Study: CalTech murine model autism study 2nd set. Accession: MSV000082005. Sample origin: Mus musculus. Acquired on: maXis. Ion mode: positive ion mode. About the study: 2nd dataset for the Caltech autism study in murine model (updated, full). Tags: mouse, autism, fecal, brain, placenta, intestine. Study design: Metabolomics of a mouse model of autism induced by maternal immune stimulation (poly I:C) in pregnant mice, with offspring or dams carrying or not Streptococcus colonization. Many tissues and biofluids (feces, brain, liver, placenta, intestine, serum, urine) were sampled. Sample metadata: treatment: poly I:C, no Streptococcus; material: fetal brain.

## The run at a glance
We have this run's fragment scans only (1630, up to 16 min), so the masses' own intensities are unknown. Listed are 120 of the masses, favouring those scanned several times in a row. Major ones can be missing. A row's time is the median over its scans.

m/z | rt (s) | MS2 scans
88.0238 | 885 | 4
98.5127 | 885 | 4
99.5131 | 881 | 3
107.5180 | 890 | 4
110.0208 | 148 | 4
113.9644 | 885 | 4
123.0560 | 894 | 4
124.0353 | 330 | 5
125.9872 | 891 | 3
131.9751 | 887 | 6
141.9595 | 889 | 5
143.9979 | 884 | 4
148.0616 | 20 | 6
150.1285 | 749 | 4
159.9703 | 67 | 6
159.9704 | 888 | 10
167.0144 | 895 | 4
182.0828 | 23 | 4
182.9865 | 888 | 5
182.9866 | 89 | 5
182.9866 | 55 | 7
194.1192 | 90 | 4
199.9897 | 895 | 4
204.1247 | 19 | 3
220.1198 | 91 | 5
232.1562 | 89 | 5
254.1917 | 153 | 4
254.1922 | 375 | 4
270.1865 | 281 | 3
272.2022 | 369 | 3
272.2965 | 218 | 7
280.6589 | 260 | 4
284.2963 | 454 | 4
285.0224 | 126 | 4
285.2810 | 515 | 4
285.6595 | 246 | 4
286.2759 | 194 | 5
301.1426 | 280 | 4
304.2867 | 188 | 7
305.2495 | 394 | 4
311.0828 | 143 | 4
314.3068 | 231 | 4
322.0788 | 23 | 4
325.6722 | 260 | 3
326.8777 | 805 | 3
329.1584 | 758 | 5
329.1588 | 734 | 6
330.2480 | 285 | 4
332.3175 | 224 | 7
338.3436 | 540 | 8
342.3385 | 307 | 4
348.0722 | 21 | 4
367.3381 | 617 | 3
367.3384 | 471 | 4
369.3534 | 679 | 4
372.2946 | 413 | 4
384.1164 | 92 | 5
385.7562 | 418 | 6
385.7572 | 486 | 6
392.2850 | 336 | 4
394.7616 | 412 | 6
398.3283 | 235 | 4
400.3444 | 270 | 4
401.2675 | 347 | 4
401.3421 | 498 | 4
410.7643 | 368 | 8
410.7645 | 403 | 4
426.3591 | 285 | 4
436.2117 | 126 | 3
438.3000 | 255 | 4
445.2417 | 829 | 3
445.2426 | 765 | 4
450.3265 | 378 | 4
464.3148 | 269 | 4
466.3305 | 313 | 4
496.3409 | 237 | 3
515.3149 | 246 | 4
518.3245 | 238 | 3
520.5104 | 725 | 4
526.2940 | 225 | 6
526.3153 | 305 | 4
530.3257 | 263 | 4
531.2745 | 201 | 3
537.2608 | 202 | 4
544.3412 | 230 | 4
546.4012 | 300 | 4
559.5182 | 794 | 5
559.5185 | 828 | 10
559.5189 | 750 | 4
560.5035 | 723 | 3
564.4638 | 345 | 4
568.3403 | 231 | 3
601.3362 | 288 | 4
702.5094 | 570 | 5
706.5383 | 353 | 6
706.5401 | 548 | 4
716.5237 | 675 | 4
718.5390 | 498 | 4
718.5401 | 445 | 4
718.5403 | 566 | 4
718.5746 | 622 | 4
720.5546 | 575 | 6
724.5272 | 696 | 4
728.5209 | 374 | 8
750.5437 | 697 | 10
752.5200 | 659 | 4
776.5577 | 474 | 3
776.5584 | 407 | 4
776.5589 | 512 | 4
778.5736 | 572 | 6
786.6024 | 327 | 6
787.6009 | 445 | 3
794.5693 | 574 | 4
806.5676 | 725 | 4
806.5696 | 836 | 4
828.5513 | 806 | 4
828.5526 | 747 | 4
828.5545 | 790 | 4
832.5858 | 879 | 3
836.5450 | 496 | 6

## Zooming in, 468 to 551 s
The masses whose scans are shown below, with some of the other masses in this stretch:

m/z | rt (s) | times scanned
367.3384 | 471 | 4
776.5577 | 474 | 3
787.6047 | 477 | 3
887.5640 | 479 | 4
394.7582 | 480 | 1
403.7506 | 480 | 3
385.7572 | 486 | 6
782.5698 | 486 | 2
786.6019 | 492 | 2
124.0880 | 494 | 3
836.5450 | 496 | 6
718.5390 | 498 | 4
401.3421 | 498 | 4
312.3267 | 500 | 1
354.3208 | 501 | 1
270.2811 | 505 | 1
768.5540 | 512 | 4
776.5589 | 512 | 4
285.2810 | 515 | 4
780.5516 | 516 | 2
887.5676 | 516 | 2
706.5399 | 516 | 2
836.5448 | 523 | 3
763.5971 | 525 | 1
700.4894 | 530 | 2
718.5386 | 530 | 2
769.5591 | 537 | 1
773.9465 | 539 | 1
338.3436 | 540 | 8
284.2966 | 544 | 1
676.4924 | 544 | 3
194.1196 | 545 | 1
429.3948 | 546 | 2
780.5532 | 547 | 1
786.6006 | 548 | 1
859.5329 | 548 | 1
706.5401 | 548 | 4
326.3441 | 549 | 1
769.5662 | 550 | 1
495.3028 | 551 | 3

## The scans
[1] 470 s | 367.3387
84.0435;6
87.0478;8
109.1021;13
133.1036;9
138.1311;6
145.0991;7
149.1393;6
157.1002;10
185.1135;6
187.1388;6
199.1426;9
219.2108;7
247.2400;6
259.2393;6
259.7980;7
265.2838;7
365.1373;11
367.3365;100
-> The ion is C27H43+. A better scan would help confirm this.

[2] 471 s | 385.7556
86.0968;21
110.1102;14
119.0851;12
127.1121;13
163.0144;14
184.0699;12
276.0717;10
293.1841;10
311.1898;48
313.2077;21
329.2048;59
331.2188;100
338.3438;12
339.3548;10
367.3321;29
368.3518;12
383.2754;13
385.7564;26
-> By mass alone: 86.0968 C5H12N+. Often a marker: 86.0968 (leucine or isoleucine immonium); isomers are possible. No confident formula. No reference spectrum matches.

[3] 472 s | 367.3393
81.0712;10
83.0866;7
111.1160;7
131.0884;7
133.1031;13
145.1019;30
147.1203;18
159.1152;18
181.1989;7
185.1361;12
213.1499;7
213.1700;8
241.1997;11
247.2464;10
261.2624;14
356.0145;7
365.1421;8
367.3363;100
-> The ion is C27H43+. A better scan would help confirm this.

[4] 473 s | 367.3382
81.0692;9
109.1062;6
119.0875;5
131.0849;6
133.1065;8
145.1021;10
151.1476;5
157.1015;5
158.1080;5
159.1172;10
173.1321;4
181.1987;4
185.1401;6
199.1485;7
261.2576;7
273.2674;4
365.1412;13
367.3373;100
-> The ion is C27H43+. A better scan would help confirm this.

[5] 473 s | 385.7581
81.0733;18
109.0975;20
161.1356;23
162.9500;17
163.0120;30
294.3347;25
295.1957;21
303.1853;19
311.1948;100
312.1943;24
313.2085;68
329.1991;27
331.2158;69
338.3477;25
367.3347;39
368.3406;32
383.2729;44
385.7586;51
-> No confident formula. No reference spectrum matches.

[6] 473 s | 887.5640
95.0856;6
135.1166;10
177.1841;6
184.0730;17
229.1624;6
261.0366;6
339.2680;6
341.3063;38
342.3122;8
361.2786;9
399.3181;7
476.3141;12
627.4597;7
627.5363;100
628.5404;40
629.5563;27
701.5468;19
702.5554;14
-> Ion C47H84O13P+, likely [M+H]+ of C47H83O13P; structure open. Estimated probability 0.77.
Peaks: 95.0856: C7H11+; 135.1166: C10H15+; 261.0366: C6H14O9P+; 341.3063: C21H41O3+; 476.3141: C28H44O6+•; 627.5363: C41H71O4+; 629.5563: C41H73O4+; 701.5468: C40H78O7P+

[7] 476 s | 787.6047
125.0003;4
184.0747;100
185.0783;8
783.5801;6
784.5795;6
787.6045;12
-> The ion is C44H85NO8P+. What was isolated is the M+1 isotope of that ion. Estimated probability 0.96.

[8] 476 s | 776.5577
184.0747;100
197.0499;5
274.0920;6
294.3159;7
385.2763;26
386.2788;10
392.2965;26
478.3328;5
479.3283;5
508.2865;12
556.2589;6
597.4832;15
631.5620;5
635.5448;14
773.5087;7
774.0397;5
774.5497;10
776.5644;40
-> Tentative composition C45H79NO7P+. Estimated probability 0.79. Likely class: Glycerophospholipids.
Peaks: 184.0747: C5H15NO4P+; 294.3159: C20H40N+; 385.2763: C25H37O3+; 478.3328: C24H49NO6P+; 479.3283: C28H48O4P+; 508.2865: C27H43NO6P+; 635.5448: C43H71O3+; 776.5644: C45H79NO7P+ (precursor)

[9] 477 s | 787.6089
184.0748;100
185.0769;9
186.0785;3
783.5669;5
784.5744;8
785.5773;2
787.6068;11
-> Tentative composition C44H85NO8P+. What was isolated is the M+1 isotope of that ion. Estimated probability 0.84.

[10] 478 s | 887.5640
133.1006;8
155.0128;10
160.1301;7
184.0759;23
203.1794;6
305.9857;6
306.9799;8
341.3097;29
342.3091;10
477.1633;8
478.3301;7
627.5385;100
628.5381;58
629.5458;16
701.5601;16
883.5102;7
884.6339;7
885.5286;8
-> Ion C47H84O13P+, likely [M+H]+ of C47H83O13P; structure open. Estimated probability 0.79.
Peaks: 133.1006: C10H13+; 203.1794: C15H23+; 627.5385: C41H71O4+; 701.5601: C40H77O9+

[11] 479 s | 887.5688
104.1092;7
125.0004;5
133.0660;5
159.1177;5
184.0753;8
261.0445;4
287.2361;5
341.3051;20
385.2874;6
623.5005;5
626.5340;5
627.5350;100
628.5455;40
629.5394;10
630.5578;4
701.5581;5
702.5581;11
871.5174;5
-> Ion C47H84O13P+, likely [M+H]+ of C47H83O13P; structure open. Estimated probability 0.74.
Peaks: 125.0004: C2H6O4P+; 133.0660: C9H9O+; 159.1177: C12H15+; 287.2361: C20H31O+; 341.3051: C21H41O3+; 385.2874: C22H42O3P+; 623.5005: C34H72O7P+; 627.5350: C41H71O4+; 628.5455: C41H72O4+•; 701.5581: C40H77O9+

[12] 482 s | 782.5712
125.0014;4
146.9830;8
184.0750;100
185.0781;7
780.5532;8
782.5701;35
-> Tentative composition C44H81NO8P+. Estimated probability 0.70.
Peaks: 125.0014: C2H6O4P+; 782.5701: C44H81NO8P+ (precursor)

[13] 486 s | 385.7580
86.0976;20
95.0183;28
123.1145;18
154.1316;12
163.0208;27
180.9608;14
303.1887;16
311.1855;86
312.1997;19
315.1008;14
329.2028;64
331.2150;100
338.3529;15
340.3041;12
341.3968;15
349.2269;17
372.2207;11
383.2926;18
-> By mass alone: 86.0976 C5H12N+. Often a marker: 86.0976 (leucine or isoleucine immonium); isomers are possible. No confident formula. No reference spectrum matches.

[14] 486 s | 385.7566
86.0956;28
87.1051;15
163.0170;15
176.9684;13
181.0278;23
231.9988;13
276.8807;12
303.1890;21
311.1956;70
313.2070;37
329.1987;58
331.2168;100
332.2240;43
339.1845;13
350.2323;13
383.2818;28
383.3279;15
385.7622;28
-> By mass alone: 86.0956 C5H12N+. Often a marker: 86.0956 (leucine or isoleucine immonium); isomers are possible. No confident formula. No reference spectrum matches.

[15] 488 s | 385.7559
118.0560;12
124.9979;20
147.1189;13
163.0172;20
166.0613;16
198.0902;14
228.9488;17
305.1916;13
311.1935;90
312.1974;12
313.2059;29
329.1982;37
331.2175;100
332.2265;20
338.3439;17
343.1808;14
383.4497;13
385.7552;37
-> No confident formula. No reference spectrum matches.

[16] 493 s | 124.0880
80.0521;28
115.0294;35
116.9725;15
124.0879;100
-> Tentative composition C6H10N3+. A better scan would help confirm this.

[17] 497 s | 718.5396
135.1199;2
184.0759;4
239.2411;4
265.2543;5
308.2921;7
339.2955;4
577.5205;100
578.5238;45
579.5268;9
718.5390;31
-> Lipid: PE 34:1 (C39H76NO8P, [M+H]+). Sum composition; the individual chains are not resolved.
Peaks: 265.2543: C18H33O+; 577.5205: C37H69O4+; 718.5390: C39H77NO8P+ (precursor)

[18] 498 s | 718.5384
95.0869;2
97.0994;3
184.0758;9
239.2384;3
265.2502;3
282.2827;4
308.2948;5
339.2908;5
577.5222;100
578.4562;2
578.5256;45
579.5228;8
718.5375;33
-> The ion is C39H77NO8P+. Estimated probability 1.00.
Peaks: 184.0758: C12H10NO+; 308.2948: C20H38NO+; 339.2908: C21H39O3+; 577.5222: C37H69O4+; 718.5375: C39H77NO8P+ (precursor)

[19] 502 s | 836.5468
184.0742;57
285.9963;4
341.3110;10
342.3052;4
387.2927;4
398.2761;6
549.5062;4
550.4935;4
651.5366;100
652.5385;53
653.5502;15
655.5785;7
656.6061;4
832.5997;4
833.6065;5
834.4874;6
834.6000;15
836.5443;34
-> Fragments are those of a phosphatidylserine. Mass fits PS 40:6, C46H78NO10P, as [M+H]+. Sum composition; the individual chains are not resolved.
Peaks: 341.3110: C24H39N+•; 653.5502: C43H73O4+; 836.5443: C46H79NO10P+ (precursor)

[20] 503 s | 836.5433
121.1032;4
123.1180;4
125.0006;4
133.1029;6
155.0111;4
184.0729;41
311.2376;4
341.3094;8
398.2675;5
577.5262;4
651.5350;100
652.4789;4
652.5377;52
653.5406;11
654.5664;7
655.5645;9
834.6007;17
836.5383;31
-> Level 3: PS 40:6 | C46H78NO10P | [M+H]+.
Peaks: 155.0111: C3H8O5P+; 836.5383: C46H79NO10P+ (precursor)

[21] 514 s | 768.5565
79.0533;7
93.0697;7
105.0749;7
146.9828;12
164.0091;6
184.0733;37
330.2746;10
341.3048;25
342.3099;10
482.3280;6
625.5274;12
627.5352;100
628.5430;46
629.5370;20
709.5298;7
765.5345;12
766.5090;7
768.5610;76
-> The ion is C43H79NO8P+. Estimated probability 0.98.
Peaks: 79.0533: C6H7+; 93.0697: C7H9+; 184.0733: C5H15NO4P+; 341.3048: C21H41O3+; 482.3280: C23H49NO7P+; 627.5352: C41H71O4+; 628.5430: C37H75NO4P+; 768.5610: C43H79NO8P+ (precursor)

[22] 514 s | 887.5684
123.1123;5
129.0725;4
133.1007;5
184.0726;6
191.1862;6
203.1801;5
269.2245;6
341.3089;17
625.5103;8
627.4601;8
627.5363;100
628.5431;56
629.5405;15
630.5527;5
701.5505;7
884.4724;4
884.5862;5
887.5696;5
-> Ion C47H84O13P+, likely [M+H]+ of C47H83O13P; structure open. Estimated probability 0.93.
Peaks: 133.1007: C10H13+; 203.1801: C15H23+; 627.5363: C41H71O4+; 628.5431: C41H72O4+•; 701.5505: C40H78O7P+; 887.5696: C47H84O13P+ (precursor)

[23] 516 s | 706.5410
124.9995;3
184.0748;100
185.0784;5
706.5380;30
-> Level 3: PC 30:0 | C38H76NO8P | [M+H]+.
Peaks: 184.0748: C5H15NO4P+; 706.5380: C38H77NO8P+ (precursor)

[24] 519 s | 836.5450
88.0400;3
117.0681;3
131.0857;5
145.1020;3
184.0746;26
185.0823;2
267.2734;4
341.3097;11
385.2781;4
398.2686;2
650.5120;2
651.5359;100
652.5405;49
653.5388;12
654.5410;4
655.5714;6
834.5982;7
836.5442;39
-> Lipid: PS 40:6 (C46H78NO10P, [M+H]+). Sum composition; the individual chains are not resolved.
Peaks: 131.0857: C10H11+; 341.3097: C24H39N+•; 655.5714: C43H75O4+; 836.5442: C46H79NO10P+ (precursor)

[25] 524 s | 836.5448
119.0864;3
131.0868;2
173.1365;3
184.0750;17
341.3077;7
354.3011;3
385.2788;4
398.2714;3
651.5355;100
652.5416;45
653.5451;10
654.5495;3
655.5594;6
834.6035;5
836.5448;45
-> [M+H]+ of PS 40:6, C46H78NO10P (rule-based lipid annotation). Only the total of carbons and double bonds is known.
Peaks: 341.3077: C21H41O3+; 836.5448: C46H79NO10P+ (precursor)

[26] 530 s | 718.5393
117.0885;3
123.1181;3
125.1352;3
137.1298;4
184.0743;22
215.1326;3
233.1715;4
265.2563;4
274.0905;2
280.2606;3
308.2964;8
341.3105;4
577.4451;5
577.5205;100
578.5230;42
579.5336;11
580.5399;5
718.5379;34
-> The ion is C39H77NO8P+. Estimated probability 1.00. Likely class: Glycerophospholipids.
Peaks: 184.0743: C5H15NO4P+; 308.2964: C20H38NO+; 577.5205: C37H69O4+; 579.5336: C37H71O4+; 718.5379: C39H77NO8P+ (precursor)

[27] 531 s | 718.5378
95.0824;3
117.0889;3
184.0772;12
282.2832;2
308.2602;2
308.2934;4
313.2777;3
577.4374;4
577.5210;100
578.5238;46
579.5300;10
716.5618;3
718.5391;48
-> The ion is C39H77NO8P+. Estimated probability 1.00.
Peaks: 184.0772: C12H10NO+; 577.5210: C37H69O4+; 718.5391: C39H77NO8P+ (precursor)

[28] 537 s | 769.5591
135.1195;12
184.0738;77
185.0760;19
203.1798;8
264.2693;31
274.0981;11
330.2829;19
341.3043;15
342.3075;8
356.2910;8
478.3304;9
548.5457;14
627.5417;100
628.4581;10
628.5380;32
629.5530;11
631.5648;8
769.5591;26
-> Tentative composition C43H79NO8P+. Estimated probability 0.86. Likely class: Glycerophospholipids. What was isolated is the M+1 isotope of that ion.

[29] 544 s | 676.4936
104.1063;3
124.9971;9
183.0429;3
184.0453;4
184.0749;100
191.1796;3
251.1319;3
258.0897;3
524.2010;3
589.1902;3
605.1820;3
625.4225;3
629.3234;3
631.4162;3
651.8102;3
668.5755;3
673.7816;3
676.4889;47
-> Level 3: PC 28:1 | C36H70NO8P | [M+H]+.
Peaks: 184.0749: C5H15NO4P+; 676.4889: C36H71NO8P+ (precursor)

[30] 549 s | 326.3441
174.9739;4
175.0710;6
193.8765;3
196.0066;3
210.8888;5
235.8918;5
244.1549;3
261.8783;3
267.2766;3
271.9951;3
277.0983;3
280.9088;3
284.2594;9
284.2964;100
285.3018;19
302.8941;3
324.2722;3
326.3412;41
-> Precursor loses C3H6 to 284.2964. Ranked ion formulas (unconfirmed): C21H44NO+ 0.22. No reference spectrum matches.

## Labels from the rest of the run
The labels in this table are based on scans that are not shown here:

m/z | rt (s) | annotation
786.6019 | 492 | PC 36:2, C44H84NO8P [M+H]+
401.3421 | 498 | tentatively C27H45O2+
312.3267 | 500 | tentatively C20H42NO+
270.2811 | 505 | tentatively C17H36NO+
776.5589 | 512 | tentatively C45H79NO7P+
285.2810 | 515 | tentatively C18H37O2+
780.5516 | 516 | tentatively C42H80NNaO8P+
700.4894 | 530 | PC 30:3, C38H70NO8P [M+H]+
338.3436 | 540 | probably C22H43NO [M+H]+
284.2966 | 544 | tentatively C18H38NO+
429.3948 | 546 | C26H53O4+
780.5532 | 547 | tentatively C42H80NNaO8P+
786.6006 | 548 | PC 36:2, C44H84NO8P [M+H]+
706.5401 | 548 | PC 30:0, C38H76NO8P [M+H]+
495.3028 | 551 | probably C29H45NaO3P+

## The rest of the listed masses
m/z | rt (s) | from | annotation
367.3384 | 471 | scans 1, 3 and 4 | probably C27H43+
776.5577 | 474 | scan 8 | tentatively C45H79NO7P+
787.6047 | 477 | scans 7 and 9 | perhaps an isotope peak of C44H85NO8P+
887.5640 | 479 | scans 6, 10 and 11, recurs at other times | probably C47H83O13P [M+H]+ (perhaps background, or a peak's tail)
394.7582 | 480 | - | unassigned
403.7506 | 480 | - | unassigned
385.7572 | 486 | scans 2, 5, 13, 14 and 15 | unassigned
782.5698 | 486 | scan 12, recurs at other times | tentatively C44H81NO8P+ (perhaps background, or a peak's tail)
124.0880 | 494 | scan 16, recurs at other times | tentatively C6H10N3+ (perhaps background, or a peak's tail)
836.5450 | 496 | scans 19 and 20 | PS 40:6, C46H78NO10P [M+H]+
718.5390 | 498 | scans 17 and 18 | PE 34:1, C39H76NO8P [M+H]+
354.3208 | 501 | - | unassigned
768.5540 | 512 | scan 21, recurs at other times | C43H79NO8P+ (perhaps background, or a peak's tail)
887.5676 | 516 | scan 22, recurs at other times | probably C47H83O13P [M+H]+ (perhaps background, or a peak's tail)
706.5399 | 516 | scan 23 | PC 30:0, C38H76NO8P [M+H]+
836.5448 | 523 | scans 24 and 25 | PS 40:6, C46H78NO10P [M+H]+
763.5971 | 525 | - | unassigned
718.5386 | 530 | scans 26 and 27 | C39H77NO8P+
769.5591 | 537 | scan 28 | perhaps an isotope peak of C43H79NO8P+
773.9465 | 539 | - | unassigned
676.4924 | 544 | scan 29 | PC 28:1, C36H70NO8P [M+H]+
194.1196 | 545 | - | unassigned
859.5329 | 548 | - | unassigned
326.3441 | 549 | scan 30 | unassigned
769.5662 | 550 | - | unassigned